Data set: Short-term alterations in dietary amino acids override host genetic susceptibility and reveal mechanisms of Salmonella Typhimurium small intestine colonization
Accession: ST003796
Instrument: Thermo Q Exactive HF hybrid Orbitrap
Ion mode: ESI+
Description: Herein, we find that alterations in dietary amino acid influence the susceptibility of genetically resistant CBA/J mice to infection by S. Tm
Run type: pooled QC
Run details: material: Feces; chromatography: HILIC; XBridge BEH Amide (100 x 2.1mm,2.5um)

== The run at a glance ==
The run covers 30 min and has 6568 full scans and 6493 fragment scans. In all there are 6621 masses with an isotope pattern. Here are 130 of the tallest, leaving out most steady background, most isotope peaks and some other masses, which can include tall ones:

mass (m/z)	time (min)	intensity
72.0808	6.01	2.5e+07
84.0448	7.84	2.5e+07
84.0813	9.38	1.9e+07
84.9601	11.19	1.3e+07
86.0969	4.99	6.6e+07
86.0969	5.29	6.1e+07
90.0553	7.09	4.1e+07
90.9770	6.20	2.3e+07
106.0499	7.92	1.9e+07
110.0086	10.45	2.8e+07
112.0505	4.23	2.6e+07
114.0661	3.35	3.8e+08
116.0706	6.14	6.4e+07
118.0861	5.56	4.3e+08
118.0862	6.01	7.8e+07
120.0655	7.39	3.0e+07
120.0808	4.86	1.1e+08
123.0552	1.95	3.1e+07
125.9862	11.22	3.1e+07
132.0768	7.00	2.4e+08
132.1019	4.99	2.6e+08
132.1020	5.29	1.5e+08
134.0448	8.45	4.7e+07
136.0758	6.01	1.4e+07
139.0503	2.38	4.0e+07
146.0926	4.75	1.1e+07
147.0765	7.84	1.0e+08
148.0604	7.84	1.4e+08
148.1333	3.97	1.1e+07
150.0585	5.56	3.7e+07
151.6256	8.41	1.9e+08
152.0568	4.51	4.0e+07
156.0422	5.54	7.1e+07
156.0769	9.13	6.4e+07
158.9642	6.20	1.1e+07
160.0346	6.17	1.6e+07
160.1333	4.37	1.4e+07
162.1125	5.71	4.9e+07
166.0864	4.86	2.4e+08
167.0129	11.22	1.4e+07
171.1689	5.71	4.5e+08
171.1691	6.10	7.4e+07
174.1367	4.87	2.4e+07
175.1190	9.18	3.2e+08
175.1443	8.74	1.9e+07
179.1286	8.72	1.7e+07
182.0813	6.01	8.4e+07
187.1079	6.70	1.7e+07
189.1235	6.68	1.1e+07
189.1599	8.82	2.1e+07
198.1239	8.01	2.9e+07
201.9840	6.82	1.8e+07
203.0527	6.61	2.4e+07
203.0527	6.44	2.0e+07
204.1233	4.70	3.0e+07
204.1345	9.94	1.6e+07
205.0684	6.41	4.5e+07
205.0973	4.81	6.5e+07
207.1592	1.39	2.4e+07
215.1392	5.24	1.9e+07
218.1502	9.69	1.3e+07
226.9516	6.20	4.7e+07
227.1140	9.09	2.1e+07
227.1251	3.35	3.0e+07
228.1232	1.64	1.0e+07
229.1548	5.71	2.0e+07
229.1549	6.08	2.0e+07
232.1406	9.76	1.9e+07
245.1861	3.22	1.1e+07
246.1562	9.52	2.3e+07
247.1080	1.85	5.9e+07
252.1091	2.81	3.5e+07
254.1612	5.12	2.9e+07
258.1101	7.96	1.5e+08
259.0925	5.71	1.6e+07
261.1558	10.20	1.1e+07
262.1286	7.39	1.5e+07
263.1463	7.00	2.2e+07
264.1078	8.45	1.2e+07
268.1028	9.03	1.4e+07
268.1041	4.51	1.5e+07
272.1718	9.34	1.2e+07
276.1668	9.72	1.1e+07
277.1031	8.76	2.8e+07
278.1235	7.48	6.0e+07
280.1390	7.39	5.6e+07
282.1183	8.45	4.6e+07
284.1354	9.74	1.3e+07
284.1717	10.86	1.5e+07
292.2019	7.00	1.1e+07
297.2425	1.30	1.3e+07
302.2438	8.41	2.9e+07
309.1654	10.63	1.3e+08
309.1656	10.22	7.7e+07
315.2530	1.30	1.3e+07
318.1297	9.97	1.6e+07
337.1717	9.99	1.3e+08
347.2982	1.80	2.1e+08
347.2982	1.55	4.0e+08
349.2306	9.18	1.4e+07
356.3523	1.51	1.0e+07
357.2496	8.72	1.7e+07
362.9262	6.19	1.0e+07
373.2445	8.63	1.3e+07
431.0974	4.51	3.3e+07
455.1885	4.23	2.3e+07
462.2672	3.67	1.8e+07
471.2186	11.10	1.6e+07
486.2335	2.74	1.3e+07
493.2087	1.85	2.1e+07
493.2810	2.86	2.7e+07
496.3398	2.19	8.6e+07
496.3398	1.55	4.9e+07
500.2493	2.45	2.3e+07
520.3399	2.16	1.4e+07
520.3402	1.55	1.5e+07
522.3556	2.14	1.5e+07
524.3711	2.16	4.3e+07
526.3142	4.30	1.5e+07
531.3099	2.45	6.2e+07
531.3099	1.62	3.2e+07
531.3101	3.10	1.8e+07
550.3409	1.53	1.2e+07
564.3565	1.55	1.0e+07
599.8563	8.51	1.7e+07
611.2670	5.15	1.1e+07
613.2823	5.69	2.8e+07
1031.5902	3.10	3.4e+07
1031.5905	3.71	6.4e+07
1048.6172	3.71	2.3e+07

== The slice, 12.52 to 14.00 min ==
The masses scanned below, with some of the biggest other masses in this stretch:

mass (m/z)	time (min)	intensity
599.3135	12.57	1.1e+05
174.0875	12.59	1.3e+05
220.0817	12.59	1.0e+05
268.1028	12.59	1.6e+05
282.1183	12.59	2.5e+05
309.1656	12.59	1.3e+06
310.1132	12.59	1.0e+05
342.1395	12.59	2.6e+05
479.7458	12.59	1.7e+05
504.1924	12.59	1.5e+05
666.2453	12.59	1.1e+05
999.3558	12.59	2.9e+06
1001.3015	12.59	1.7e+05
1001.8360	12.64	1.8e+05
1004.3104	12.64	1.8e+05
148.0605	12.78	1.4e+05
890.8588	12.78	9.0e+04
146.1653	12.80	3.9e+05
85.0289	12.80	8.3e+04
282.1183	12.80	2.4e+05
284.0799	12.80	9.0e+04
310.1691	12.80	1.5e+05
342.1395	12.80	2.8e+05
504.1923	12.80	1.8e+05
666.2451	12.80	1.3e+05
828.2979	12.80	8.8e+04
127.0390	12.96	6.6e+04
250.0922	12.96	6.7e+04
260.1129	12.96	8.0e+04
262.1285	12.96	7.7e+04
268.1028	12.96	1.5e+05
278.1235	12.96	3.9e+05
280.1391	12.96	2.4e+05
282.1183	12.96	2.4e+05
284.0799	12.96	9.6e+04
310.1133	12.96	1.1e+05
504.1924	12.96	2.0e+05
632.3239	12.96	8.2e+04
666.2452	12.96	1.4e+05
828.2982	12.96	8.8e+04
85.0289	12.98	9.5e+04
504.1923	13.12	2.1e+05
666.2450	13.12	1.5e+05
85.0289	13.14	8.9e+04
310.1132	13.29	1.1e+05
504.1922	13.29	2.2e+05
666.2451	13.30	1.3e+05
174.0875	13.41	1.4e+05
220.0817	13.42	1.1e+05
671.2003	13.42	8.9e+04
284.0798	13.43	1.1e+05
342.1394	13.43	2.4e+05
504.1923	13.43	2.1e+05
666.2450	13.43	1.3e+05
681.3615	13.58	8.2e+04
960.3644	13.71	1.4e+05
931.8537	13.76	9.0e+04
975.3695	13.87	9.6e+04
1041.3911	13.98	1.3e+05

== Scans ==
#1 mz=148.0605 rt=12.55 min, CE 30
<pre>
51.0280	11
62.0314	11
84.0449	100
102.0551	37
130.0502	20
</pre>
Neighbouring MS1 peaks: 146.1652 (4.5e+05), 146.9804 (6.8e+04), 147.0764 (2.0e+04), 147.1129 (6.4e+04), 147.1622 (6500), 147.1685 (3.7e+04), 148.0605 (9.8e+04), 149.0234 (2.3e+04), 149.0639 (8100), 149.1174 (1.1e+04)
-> Ion formula C5H10NO4+; adduct and structure open. Likely class: Carboxylic acids and derivatives.
Annotated peaks:
- 84.0449: C4H6NO+ (loss of CH2O2 + H2O)
- 102.0551: C4H8NO2+ (loss of CH2O2)
- 130.0502: C5H8NO3+ (loss of H2O)

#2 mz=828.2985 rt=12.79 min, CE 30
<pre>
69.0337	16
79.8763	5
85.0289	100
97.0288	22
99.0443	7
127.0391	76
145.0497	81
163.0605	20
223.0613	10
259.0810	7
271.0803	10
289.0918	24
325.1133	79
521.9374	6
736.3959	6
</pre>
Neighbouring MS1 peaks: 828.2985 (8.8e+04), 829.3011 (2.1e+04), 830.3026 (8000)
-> C30H54NO25+; most likely C30H50O25 as [M+NH4]+. No structure assigned.
Annotated peaks:
- 69.0337: C4H5O+
- 85.0289: C4H5O2+
- 97.0288: C5H5O2+
- 99.0443: C5H7O2+
- 127.0391: C6H7O3+
- 145.0497: C6H9O4+
- 163.0605: C6H11O5+
- 223.0613: C11H11O5+
- 259.0810: C11H15O7+
- 289.0918: C12H17O8+
- 325.1133: C12H21O10+

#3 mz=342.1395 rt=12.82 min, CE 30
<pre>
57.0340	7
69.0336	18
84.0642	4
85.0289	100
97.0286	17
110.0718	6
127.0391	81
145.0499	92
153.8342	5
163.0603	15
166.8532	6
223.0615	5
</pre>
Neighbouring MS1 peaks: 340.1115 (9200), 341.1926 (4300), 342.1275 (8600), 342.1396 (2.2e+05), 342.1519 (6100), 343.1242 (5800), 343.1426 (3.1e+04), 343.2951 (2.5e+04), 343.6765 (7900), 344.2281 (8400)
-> C12H24NO10+; most likely C12H20O10 as [M+NH4]+. No structure assigned.
Annotated peaks:
- 57.0340: C3H5O+
- 69.0336: C4H5O+
- 85.0289: C4H5O2+
- 97.0286: C5H5O2+
- 127.0391: C6H7O3+
- 145.0499: C6H9O4+
- 163.0603: C6H11O5+
Candidates for C12H20O10 [M+NH4]+, with the chance of each:
- bis-fructose 2',1:2,1'-dianhydride, OCC1OC2(COC3(CO2)OC(CO)C(O)C3O)C(O)C1O (0.11)
- OCC1OC(O)C(O)C(O)C1OC1OC2COC(C2O)C1O (0.10)
- OCC1OC2OCC3(OCC(O)C(O)C3O)OC2C(O)C1O (0.10)
- OCC1OC2OC3C(OC(CO)C(O)C3O)OC2C(O)C1O (0.10)
- OCC1OC2OCC3(OC(CO)C(O)C3O)OC2C(O)C1O (0.09)
- not listed (0.50)

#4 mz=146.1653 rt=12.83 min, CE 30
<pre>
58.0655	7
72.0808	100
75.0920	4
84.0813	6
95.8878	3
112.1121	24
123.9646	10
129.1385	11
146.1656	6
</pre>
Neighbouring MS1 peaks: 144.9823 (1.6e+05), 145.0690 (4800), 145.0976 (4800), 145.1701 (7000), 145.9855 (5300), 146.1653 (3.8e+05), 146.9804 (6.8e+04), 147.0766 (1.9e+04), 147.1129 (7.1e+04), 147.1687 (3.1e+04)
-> [M+H]+ of spermidine (C7H19N3); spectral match. NCCCCNCCCN. Class: Organic nitrogen compounds > Organonitrogen compounds.
Annotated peaks:
- 58.0655: C3H8N+ (loss of C4H12N2)
- 72.0808: C4H10N+ (loss of C3H10N2)
- 75.0920: C3H11N2+ (loss of C4H9N)
- 129.1385: C7H17N2+ (loss of NH3)
- 146.1656: precursor

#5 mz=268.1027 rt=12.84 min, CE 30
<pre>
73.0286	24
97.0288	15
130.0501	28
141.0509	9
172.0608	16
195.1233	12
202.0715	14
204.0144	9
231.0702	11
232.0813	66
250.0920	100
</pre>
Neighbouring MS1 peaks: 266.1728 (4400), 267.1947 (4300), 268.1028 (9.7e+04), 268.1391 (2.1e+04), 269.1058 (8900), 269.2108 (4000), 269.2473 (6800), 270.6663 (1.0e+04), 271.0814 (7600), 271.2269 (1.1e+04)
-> C9H18NO8+; most likely C9H17NO8 as [M+H]+. No structure assigned.
Annotated peaks:
- 73.0286: C3H5O2+
- 97.0288: C5H5O2+
- 130.0501: C5H8NO3+
- 172.0608: C7H10NO4+
- 202.0715: C8H12NO5+
- 232.0813: C9H14NO6+ (loss of 2 H2O)
- 250.0920: C9H16NO7+ (loss of H2O)

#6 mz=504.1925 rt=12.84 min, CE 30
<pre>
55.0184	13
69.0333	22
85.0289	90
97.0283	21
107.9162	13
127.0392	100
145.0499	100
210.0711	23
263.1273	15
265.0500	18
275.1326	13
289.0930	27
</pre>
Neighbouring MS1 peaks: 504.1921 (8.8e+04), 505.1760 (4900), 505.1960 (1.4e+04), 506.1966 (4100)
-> C18H34NO15+; most likely C18H30O15 as [M+NH4]+. No structure assigned.
Annotated peaks:
- 55.0184: C3H3O+
- 69.0333: C4H5O+
- 85.0289: C4H5O2+
- 97.0283: C5H5O2+
- 127.0392: C6H7O3+
- 145.0499: C6H9O4+
- 263.1273: C15H19O4+
- 265.0500: C16H9O4+

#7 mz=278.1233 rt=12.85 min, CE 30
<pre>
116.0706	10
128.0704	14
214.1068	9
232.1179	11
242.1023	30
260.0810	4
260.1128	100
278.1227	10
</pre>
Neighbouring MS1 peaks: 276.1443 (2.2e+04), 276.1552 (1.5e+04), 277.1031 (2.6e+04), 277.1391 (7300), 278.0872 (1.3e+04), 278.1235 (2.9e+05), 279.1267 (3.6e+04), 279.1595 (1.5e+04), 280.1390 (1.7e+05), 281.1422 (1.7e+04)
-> C11H20NO7+; most likely C11H19NO7 as [M+H]+. No structure assigned. Likely class: Carboxylic acids and derivatives.
Annotated peaks:
- 116.0706: C5H10NO2+
- 128.0704: C6H10NO2+
- 214.1068: C10H16NO4+ (loss of CH2O2 + H2O)
- 232.1179: C10H18NO5+ (loss of CH2O2)
- 242.1023: C11H16NO5+ (loss of 2 H2O)
- 260.1128: C11H18NO6+ (loss of H2O)
- 278.1227: precursor
Candidates for C11H19NO7 [M+H]+, with the chance of each:
- N-(1-Deoxy-1-fructosyl)proline, O=C(O)C1CCCN1CC1(O)OC(CO)C(O)C1O (0.18)
- O=C(O)C1CCCN1CC1(O)OCC(O)C(O)C1O (0.16)
- O=C(OCC1OC(O)C(O)C(O)C1O)C1CCCN1 (0.04)
- O=CC(O)C(O)C(O)C(O)CN1CCCC1C(=O)O (in silico) (0.04)
- not listed (0.58)

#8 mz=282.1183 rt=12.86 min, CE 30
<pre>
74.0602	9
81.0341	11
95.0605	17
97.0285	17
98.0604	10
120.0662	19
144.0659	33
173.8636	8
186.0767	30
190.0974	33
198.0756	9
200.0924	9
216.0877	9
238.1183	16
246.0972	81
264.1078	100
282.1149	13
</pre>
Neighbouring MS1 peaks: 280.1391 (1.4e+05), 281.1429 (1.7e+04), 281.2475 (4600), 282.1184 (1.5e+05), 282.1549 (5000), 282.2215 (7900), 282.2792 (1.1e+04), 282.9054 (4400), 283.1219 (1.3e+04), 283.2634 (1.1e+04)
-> C10H20NO8+; most likely C10H19NO8 as [M+H]+. No structure assigned.
Annotated peaks:
- 74.0602: C3H8NO+
- 81.0341: C5H5O+
- 97.0285: C5H5O2+
- 98.0604: C5H8NO+
- 120.0662: C4H10NO3+
- 144.0659: C6H10NO3+
- 186.0767: C8H12NO4+
- 198.0756: C9H12NO4+
- 200.0924: C9H14NO4+
- 216.0877: C9H14NO5+
- 246.0972: C10H16NO6+ (loss of 2 H2O)
- 264.1078: C10H18NO7+ (loss of H2O)
Candidates for C10H19NO8 [M+H]+, with the chance of each:
- CC(O)C(NCC1(O)OCC(O)C(O)C1O)C(=O)O (0.13)
- CC(O)C(NC(C=O)C(O)C(O)C(O)CO)C(=O)O (in silico) (0.09)
- CC(O)C(N)C(=O)OC(C=O)C(O)C(O)C(O)CO (0.07)
- CC(OCC1OC(O)C(O)C(O)C1O)C(N)C(=O)O (0.05)
- not listed (0.66)

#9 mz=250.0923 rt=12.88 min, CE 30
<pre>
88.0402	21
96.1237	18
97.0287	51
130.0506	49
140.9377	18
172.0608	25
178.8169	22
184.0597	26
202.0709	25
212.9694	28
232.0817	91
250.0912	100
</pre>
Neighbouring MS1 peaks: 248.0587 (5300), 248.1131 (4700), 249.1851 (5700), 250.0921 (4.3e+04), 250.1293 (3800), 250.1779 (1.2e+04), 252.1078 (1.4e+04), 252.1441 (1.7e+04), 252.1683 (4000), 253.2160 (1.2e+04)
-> Ion formula probably C9H16NO7+.
Annotated peaks:
- 88.0402: C3H6NO2+
- 97.0287: C5H5O2+
- 130.0506: C5H8NO3+
- 172.0608: C7H10NO4+ (loss of C2H6O3)
- 184.0597: C8H10NO4+
- 202.0709: C8H12NO5+ (loss of CH4O2)
- 232.0817: C9H14NO6+ (loss of H2O)
- 250.0912: precursor

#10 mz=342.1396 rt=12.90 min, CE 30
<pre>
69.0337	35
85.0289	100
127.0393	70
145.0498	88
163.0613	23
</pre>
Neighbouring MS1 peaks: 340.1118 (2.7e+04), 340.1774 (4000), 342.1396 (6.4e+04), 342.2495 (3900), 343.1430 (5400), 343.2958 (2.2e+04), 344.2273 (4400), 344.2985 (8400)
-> C12H24NO10+; most likely C12H20O10 as [M+NH4]+. No structure assigned.
Annotated peaks:
- 69.0337: C4H5O+
- 85.0289: C4H5O2+
- 127.0393: C6H7O3+
- 145.0498: C6H9O4+
Candidates for C12H20O10 [M+NH4]+, with the chance of each:
- bis-fructose 2',1:2,1'-dianhydride, OCC1OC2(COC3(CO2)OC(CO)C(O)C3O)C(O)C1O (0.11)
- OCC1OC(O)C(O)C(O)C1OC1OC2COC(C2O)C1O (0.10)
- OCC1OC2OCC3(OCC(O)C(O)C3O)OC2C(O)C1O (0.10)
- OCC1OC2OC3C(OC(CO)C(O)C3O)OC2C(O)C1O (0.10)
- OCC1OC2OCC3(OC(CO)C(O)C3O)OC2C(O)C1O (0.09)
- not listed (0.50)

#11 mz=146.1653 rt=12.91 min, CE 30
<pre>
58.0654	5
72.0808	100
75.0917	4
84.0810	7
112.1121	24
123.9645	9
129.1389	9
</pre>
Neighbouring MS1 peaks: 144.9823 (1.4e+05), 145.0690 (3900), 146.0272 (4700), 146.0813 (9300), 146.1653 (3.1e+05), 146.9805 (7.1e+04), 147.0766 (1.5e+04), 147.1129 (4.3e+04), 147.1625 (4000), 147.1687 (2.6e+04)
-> Neutral formula C7H19N3 ([M+H]+); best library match spermidine, SMILES NCCCCNCCCN. A positional isomer or stereoisomer could give the same spectrum. Belongs to Organonitrogen compounds.
Annotated peaks:
- 58.0654: C3H8N+ (loss of C4H12N2)
- 72.0808: C4H10N+ (loss of C3H10N2)
- 75.0917: C3H11N2+ (loss of C4H9N)
- 129.1389: C7H17N2+ (loss of NH3)

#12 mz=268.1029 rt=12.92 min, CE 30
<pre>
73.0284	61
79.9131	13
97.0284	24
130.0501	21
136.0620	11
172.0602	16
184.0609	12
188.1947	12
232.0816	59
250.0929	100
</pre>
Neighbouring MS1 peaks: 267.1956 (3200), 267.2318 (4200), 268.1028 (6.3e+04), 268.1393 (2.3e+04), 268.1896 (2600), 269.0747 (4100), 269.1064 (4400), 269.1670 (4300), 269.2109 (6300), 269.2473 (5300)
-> C9H18NO8+; most likely C9H17NO8 as [M+H]+. No structure assigned.
Annotated peaks:
- 73.0284: C3H5O2+
- 97.0284: C5H5O2+
- 130.0501: C5H8NO3+
- 172.0602: C7H10NO4+
- 184.0609: C8H10NO4+
- 232.0816: C9H14NO6+ (loss of 2 H2O)
- 250.0929: C9H16NO7+ (loss of H2O)

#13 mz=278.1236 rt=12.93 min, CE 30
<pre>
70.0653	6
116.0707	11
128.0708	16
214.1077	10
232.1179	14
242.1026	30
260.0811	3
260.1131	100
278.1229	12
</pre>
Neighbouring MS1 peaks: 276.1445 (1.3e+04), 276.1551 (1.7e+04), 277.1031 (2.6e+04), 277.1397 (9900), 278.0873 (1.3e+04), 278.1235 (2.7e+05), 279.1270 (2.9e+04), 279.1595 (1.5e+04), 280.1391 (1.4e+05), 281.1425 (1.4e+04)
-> C11H20NO7+; most likely C11H19NO7 as [M+H]+. No structure assigned. Likely class: Carboxylic acids and derivatives.
Annotated peaks:
- 70.0653: C4H8N+
- 116.0707: C5H10NO2+
- 128.0708: C6H10NO2+
- 214.1077: C10H16NO4+ (loss of CH2O2 + H2O)
- 232.1179: C10H18NO5+ (loss of CH2O2)
- 242.1026: C11H16NO5+ (loss of 2 H2O)
- 260.1131: C11H18NO6+ (loss of H2O)
- 278.1229: precursor
Candidates for C11H19NO7 [M+H]+, with the chance of each:
- N-(1-Deoxy-1-fructosyl)proline, O=C(O)C1CCCN1CC1(O)OC(CO)C(O)C1O (0.19)
- O=C(O)C1CCCN1CC1(O)OCC(O)C(O)C1O (0.16)
- O=C(OCC1OC(O)C(O)C(O)C1O)C1CCCN1 (0.04)
- O=CC(O)C(O)C(O)C(O)CN1CCCC1C(=O)O (in silico) (0.04)
- not listed (0.57)

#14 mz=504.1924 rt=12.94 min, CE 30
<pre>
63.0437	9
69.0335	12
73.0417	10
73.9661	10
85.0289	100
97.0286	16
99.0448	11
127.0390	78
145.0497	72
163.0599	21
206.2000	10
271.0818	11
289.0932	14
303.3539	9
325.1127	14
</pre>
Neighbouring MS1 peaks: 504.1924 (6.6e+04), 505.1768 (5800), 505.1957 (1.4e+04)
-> C18H34NO15+; most likely C18H30O15 as [M+NH4]+. No structure assigned. Likely class: Organooxygen compounds.
Annotated peaks:
- 63.0437: C2H7O2+
- 69.0335: C4H5O+
- 85.0289: C4H5O2+
- 97.0286: C5H5O2+
- 99.0448: C5H7O2+
- 127.0390: C6H7O3+
- 145.0497: C6H9O4+
- 163.0599: C6H11O5+
- 271.0818: C12H15O7+
- 325.1127: C12H21O10+

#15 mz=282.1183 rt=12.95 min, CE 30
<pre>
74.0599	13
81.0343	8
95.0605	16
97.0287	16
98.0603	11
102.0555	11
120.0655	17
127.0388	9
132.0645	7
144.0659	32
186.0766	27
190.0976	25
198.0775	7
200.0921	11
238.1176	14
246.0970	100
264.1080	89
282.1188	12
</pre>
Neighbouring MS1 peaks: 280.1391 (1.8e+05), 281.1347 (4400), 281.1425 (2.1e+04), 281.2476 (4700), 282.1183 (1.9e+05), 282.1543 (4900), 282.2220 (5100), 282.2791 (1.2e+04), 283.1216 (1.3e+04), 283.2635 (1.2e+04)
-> C10H20NO8+; most likely C10H19NO8 as [M+H]+. No structure assigned.
Annotated peaks:
- 74.0599: C3H8NO+
- 81.0343: C5H5O+
- 97.0287: C5H5O2+
- 98.0603: C5H8NO+
- 102.0555: C4H8NO2+
- 120.0655: C4H10NO3+
- 127.0388: C6H7O3+
- 144.0659: C6H10NO3+
- 186.0766: C8H12NO4+
- 200.0921: C9H14NO4+
- 246.0970: C10H16NO6+ (loss of 2 H2O)
- 264.1080: C10H18NO7+ (loss of H2O)
- 282.1188: precursor
Candidates for C10H19NO8 [M+H]+, with the chance of each:
- CC(O)C(NCC1(O)OCC(O)C(O)C1O)C(=O)O (0.13)
- CC(O)C(NC(C=O)C(O)C(O)C(O)CO)C(=O)O (in silico) (0.09)
- CC(O)C(N)C(=O)OC(C=O)C(O)C(O)C(O)CO (0.07)
- CC(OCC1OC(O)C(O)C(O)C1O)C(N)C(=O)O (0.05)
- not listed (0.66)

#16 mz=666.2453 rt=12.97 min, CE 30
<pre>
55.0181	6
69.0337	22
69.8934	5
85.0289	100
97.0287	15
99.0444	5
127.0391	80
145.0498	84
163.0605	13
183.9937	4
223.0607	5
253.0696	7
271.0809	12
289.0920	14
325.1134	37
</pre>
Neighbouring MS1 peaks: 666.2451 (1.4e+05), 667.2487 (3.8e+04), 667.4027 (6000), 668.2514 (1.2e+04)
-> C24H44NO20+; most likely C24H40O20 as [M+NH4]+. No structure assigned. Likely class: Organooxygen compounds.
Annotated peaks:
- 55.0181: C3H3O+
- 69.0337: C4H5O+
- 85.0289: C4H5O2+
- 97.0287: C5H5O2+
- 99.0444: C5H7O2+
- 127.0391: C6H7O3+
- 145.0498: C6H9O4+
- 163.0605: C6H11O5+
- 223.0607: C11H11O5+
- 271.0809: C12H15O7+
- 289.0920: C12H17O8+
- 325.1134: C12H21O10+
Candidates for C24H40O20 [M+NH4]+, with the chance of each:
- Cyclotetraglucose, OCC1OC2OCC3OC(OC4C(O)C(CO)OC(OCC5OC(OC(C1O)C2O)C(O)C(O)C5O)C4O)C(O)C(O)C3O (0.07)
- OC1C2COC3OC(COC4OC(COC5OC(COC(O2)C(O)C1O)C(O)C(O)C5O)C(O)C(O)C4O)C(O)C(O)C3O (0.05)
- not listed (0.88)

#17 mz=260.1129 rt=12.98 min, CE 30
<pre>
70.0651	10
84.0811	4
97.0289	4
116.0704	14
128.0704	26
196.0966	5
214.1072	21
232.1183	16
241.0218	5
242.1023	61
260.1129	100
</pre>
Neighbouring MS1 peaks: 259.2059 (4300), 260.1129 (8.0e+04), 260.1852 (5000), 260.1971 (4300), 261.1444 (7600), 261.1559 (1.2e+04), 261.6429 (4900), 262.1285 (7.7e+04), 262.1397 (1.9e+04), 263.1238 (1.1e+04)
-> Ion formula C11H18NO6+; adduct and structure open. Likely class: Carboxylic acids and derivatives.
Annotated peaks:
- 70.0651: C4H8N+
- 84.0811: C5H10N+
- 97.0289: C5H5O2+
- 116.0704: C5H10NO2+
- 128.0704: C6H10NO2+
- 196.0966: C10H14NO3+ (loss of CH2O2 + H2O)
- 214.1072: C10H16NO4+ (loss of CH2O2)
- 232.1183: C10H18NO5+ (loss of CO)
- 242.1023: C11H16NO5+ (loss of H2O)
- 260.1129: precursor

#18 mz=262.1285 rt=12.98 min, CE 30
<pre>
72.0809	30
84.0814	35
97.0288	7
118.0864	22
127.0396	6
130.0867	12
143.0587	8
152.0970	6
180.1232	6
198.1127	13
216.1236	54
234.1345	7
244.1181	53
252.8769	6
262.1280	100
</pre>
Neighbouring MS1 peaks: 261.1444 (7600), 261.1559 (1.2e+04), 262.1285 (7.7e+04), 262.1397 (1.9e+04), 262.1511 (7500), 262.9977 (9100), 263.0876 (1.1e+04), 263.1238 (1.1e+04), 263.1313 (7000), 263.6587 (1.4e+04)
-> Ion formula C11H20NO6+; adduct and structure open. Likely class: Carboxylic acids and derivatives.
Annotated peaks:
- 72.0809: C4H10N+
- 84.0814: C5H10N+
- 97.0288: C5H5O2+
- 118.0864: C5H12NO2+
- 127.0396: C6H7O3+
- 130.0867: C6H12NO2+
- 180.1232: C7H18NO4+ (loss of C4H2O2)
- 198.1127: C10H16NO3+ (loss of CH2O2 + H2O)
- 216.1236: C10H18NO4+ (loss of CH2O2)
- 234.1345: C10H20NO5+ (loss of CO)
- 244.1181: C11H18NO5+ (loss of H2O)
- 262.1280: precursor
Candidates for C11H21NO7 [M+H-H2O]+, with the chance of each:
- N-(1-Deoxy-1-fructosyl)valine, CC(C)C(NCC1(O)OC(CO)C(O)C1O)C(=O)O (0.07)
- CC(C)C(NCC(=O)C(O)C(O)C(O)CO)C(=O)O (0.07)
- N-(1-deoxy-fructopyranos-1-yl)-valine betaine, CC(C)C(NCC1(O)OCC(O)C(O)C1O)C(=O)O (0.04)
- not listed (0.82)

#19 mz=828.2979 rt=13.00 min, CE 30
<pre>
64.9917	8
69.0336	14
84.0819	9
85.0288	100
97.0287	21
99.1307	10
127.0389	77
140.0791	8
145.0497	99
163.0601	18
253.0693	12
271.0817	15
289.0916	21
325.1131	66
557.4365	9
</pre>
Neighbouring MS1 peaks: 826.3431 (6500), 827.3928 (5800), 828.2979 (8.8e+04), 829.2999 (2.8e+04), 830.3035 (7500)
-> C30H54NO25+; most likely C30H50O25 as [M+NH4]+. No structure assigned.
Annotated peaks:
- 69.0336: C4H5O+
- 85.0288: C4H5O2+
- 97.0287: C5H5O2+
- 127.0389: C6H7O3+
- 145.0497: C6H9O4+
- 163.0601: C6H11O5+
- 271.0817: C12H15O7+
- 289.0916: C12H17O8+
- 325.1131: C12H21O10+

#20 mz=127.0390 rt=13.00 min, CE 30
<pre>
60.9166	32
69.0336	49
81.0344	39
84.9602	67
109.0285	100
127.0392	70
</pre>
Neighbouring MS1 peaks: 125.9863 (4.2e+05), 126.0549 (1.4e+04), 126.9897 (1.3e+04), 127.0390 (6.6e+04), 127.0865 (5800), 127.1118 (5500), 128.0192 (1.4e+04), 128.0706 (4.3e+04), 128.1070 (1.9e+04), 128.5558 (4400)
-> Appears at about the same time as scan 14, whose fragments include this mass, so it may be a piece broken off in the ion source. From this scan alone: Ion formula C6H7O3+; adduct and structure open. May be an in-source fragment.
Annotated peaks:
- 69.0336: C4H5O+ (loss of C2H2O2)
- 81.0344: C5H5O+ (loss of CH2O2)
- 109.0285: C6H5O2+ (loss of H2O)
- 127.0392: precursor

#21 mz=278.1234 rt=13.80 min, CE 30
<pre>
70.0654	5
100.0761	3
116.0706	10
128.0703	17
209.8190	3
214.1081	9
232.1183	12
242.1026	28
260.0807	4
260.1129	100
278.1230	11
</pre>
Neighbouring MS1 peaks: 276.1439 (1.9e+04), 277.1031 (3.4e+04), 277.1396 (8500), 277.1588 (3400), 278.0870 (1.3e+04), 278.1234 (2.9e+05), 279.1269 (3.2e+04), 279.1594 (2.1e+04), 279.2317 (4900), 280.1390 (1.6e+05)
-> C11H20NO7+; most likely C11H19NO7 as [M+H]+. No structure assigned. Likely class: Carboxylic acids and derivatives.
Annotated peaks:
- 70.0654: C4H8N+
- 116.0706: C5H10NO2+
- 128.0703: C6H10NO2+
- 214.1081: C10H16NO4+ (loss of CH2O2 + H2O)
- 232.1183: C10H18NO5+ (loss of CH2O2)
- 242.1026: C11H16NO5+ (loss of 2 H2O)
- 260.1129: C11H18NO6+ (loss of H2O)
- 278.1230: precursor
Candidates for C11H19NO7 [M+H]+, with the chance of each:
- N-(1-Deoxy-1-fructosyl)proline, O=C(O)C1CCCN1CC1(O)OC(CO)C(O)C1O (0.18)
- O=C(O)C1CCCN1CC1(O)OCC(O)C(O)C1O (0.16)
- O=C(OCC1OC(O)C(O)C(O)C1O)C1CCCN1 (0.04)
- O=CC(O)C(O)C(O)C(O)CN1CCCC1C(=O)O (in silico) (0.04)
- not listed (0.58)

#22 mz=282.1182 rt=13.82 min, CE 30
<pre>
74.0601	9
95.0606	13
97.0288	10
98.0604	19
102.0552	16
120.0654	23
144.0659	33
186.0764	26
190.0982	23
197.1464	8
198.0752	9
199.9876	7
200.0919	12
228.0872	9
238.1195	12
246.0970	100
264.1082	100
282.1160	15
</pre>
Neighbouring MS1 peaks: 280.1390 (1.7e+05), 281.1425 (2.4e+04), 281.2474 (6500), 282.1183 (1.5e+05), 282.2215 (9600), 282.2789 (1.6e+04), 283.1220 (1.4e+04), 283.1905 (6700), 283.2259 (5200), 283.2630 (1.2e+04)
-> C10H20NO8+; most likely C10H19NO8 as [M+H]+. No structure assigned.
Annotated peaks:
- 74.0601: C3H8NO+
- 97.0288: C5H5O2+
- 98.0604: C5H8NO+
- 102.0552: C4H8NO2+
- 120.0654: C4H10NO3+
- 144.0659: C6H10NO3+
- 186.0764: C8H12NO4+
- 200.0919: C9H14NO4+
- 228.0872: C10H14NO5+ (loss of 3 H2O)
- 246.0970: C10H16NO6+ (loss of 2 H2O)
- 264.1082: C10H18NO7+ (loss of H2O)
- 282.1160: precursor
Candidates for C10H19NO8 [M+H]+, with the chance of each:
- CC(O)C(NCC1(O)OCC(O)C(O)C1O)C(=O)O (0.13)
- CC(O)C(NC(C=O)C(O)C(O)C(O)CO)C(=O)O (in silico) (0.09)
- CC(O)C(N)C(=O)OC(C=O)C(O)C(O)C(O)CO (0.07)
- CC(OCC1OC(O)C(O)C(O)C1O)C(N)C(=O)O (0.05)
- not listed (0.66)

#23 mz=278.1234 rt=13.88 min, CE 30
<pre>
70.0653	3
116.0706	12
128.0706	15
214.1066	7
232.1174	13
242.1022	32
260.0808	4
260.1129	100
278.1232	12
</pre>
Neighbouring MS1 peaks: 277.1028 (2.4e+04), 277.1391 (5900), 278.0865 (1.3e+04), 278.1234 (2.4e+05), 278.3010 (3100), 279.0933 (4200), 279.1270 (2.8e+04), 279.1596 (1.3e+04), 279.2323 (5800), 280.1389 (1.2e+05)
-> C11H20NO7+; most likely C11H19NO7 as [M+H]+. No structure assigned. Likely class: Carboxylic acids and derivatives.
Annotated peaks:
- 116.0706: C5H10NO2+
- 128.0706: C6H10NO2+
- 232.1174: C10H18NO5+ (loss of CH2O2)
- 242.1022: C11H16NO5+ (loss of 2 H2O)
- 260.1129: C11H18NO6+ (loss of H2O)
- 278.1232: precursor
Candidates for C11H19NO7 [M+H]+, with the chance of each:
- N-(1-Deoxy-1-fructosyl)proline, O=C(O)C1CCCN1CC1(O)OC(CO)C(O)C1O (0.18)
- O=C(O)C1CCCN1CC1(O)OCC(O)C(O)C1O (0.16)
- O=C(OCC1OC(O)C(O)C(O)C1O)C1CCCN1 (0.04)
- O=CC(O)C(O)C(O)C(O)CN1CCCC1C(=O)O (in silico) (0.04)
- not listed (0.58)

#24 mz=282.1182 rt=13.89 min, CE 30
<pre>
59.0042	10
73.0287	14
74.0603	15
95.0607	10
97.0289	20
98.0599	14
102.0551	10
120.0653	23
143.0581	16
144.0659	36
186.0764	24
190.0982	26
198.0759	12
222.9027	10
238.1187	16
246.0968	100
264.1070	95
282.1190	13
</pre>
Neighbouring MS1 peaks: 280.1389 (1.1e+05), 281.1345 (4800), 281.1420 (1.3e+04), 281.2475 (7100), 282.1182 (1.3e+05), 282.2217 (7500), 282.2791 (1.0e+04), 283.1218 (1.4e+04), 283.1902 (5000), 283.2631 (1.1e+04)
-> C10H20NO8+; most likely C10H19NO8 as [M+H]+. No structure assigned.
Annotated peaks:
- 73.0287: C3H5O2+
- 74.0603: C3H8NO+
- 97.0289: C5H5O2+
- 98.0599: C5H8NO+
- 102.0551: C4H8NO2+
- 120.0653: C4H10NO3+
- 144.0659: C6H10NO3+
- 186.0764: C8H12NO4+
- 198.0759: C9H12NO4+
- 246.0968: C10H16NO6+ (loss of 2 H2O)
- 282.1190: precursor
Candidates for C10H19NO8 [M+H]+, with the chance of each:
- CC(O)C(NCC1(O)OCC(O)C(O)C1O)C(=O)O (0.13)
- CC(O)C(NC(C=O)C(O)C(O)C(O)CO)C(=O)O (in silico) (0.09)
- CC(O)C(N)C(=O)OC(C=O)C(O)C(O)C(O)CO (0.07)
- CC(OCC1OC(O)C(O)C(O)C1O)C(N)C(=O)O (0.05)
- not listed (0.66)

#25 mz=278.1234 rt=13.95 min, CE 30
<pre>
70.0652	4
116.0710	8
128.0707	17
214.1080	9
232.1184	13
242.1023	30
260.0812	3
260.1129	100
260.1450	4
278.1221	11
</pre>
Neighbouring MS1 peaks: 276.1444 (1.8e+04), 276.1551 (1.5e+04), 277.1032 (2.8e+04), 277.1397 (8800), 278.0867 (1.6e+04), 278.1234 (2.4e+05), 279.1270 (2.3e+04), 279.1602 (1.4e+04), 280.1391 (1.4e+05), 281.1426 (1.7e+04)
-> C11H20NO7+; most likely C11H19NO7 as [M+H]+. No structure assigned. Likely class: Carboxylic acids and derivatives.
Annotated peaks:
- 70.0652: C4H8N+
- 116.0710: C5H10NO2+
- 128.0707: C6H10NO2+
- 214.1080: C10H16NO4+ (loss of CH2O2 + H2O)
- 232.1184: C10H18NO5+ (loss of CH2O2)
- 242.1023: C11H16NO5+ (loss of 2 H2O)
- 260.1129: C11H18NO6+ (loss of H2O)
- 278.1221: precursor
Candidates for C11H19NO7 [M+H]+, with the chance of each:
- N-(1-Deoxy-1-fructosyl)proline, O=C(O)C1CCCN1CC1(O)OC(CO)C(O)C1O (0.19)
- O=C(O)C1CCCN1CC1(O)OCC(O)C(O)C1O (0.16)
- O=C(OCC1OC(O)C(O)C(O)C1O)C1CCCN1 (0.04)
- O=CC(O)C(O)C(O)C(O)CN1CCCC1C(=O)O (in silico) (0.04)
- not listed (0.57)

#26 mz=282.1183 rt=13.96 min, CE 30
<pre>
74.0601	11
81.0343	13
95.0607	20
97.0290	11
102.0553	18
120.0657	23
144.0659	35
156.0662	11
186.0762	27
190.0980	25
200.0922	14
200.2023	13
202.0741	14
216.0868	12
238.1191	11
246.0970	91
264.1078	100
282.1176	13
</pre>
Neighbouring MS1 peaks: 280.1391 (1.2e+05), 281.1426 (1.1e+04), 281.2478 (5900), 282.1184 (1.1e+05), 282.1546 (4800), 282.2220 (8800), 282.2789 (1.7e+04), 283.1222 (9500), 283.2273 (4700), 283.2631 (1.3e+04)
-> C10H20NO8+; most likely C10H19NO8 as [M+H]+. No structure assigned.
Annotated peaks:
- 74.0601: C3H8NO+
- 81.0343: C5H5O+
- 97.0290: C5H5O2+
- 102.0553: C4H8NO2+
- 120.0657: C4H10NO3+
- 144.0659: C6H10NO3+
- 156.0662: C7H10NO3+
- 186.0762: C8H12NO4+
- 200.0922: C9H14NO4+
- 216.0868: C9H14NO5+
- 246.0970: C10H16NO6+ (loss of 2 H2O)
- 264.1078: C10H18NO7+ (loss of H2O)
- 282.1176: precursor
Candidates for C10H19NO8 [M+H]+, with the chance of each:
- CC(O)C(NCC1(O)OCC(O)C(O)C1O)C(=O)O (0.13)
- CC(O)C(NC(C=O)C(O)C(O)C(O)CO)C(=O)O (in silico) (0.09)
- CC(O)C(N)C(=O)OC(C=O)C(O)C(O)C(O)CO (0.07)
- CC(OCC1OC(O)C(O)C(O)C1O)C(N)C(=O)O (0.05)
- not listed (0.66)

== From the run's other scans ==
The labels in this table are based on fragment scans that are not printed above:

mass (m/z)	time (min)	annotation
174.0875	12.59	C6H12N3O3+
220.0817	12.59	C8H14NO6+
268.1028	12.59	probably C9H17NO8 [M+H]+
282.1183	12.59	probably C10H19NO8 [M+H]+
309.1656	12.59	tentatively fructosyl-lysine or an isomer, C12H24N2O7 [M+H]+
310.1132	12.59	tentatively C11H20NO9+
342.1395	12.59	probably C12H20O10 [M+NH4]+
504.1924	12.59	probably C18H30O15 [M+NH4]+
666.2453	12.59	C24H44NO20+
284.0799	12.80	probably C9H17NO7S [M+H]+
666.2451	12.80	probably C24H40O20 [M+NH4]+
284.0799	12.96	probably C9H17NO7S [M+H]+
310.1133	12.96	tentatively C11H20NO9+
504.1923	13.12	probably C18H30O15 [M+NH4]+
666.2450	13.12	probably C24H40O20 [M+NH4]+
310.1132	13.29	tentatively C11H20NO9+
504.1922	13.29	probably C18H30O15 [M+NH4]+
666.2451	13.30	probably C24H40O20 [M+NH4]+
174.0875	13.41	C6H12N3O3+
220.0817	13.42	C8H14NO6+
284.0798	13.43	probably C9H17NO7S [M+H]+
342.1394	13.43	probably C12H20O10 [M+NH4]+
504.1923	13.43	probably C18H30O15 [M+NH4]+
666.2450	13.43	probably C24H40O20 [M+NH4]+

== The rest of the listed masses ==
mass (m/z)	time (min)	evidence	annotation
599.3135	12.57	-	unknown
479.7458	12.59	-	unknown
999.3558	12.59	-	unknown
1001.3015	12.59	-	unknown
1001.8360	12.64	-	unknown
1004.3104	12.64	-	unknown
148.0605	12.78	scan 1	C5H10NO4+
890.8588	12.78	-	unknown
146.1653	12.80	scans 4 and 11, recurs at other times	putatively spermidine, C7H19N3 [M+H]+ (perhaps background, or a peak's tail)
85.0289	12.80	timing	probably an in-source fragment of the molecule that gives 828.2979 (C30H50O25)
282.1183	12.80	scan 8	probably C10H19NO8 [M+H]+
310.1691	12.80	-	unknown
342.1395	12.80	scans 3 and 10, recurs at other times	probably C12H20O10 [M+NH4]+ (perhaps background, or a peak's tail)
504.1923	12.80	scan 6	probably C18H30O15 [M+NH4]+
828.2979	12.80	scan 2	probably C30H50O25 [M+NH4]+
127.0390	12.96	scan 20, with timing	C6H7O3+, probably an in-source fragment of the molecule that gives 828.2982 (C30H50O25)
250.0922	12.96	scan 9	tentatively C9H16NO7+
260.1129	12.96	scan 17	C11H18NO6+
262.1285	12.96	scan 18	C11H20NO6+
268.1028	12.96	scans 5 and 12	probably C9H17NO8 [M+H]+
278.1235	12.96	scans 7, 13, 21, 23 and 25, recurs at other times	probably C11H19NO7 [M+H]+ (perhaps background, or a peak's tail)
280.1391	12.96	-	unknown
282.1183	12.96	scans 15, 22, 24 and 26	probably C10H19NO8 [M+H]+
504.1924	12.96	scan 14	probably C18H30O15 [M+NH4]+
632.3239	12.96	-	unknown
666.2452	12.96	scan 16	probably C24H40O20 [M+NH4]+
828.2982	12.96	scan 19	probably C30H50O25 [M+NH4]+
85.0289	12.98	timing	probably an in-source fragment of the molecule that gives 828.2982 (C30H50O25)
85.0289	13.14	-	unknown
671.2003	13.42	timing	probably [M+Na]+ of the molecule that gives 666.2450 (C24H40O20)
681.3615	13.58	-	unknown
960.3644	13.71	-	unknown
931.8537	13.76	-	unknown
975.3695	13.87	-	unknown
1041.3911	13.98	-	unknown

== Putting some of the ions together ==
- At 12.80 min, 2 masses probably come from one molecule, C30H50O25: 828.2979 [M+NH4]+ and 85.0289 fragment.
- At 12.96 min, 3 masses probably come from one molecule, C30H50O25: 828.2982 [M+NH4]+, 85.0289 fragment and 127.0390 fragment.
- At 13.43 min, 2 masses probably come from one molecule, C24H40O20: 666.2450 [M+NH4]+ and 671.2003 [M+Na]+.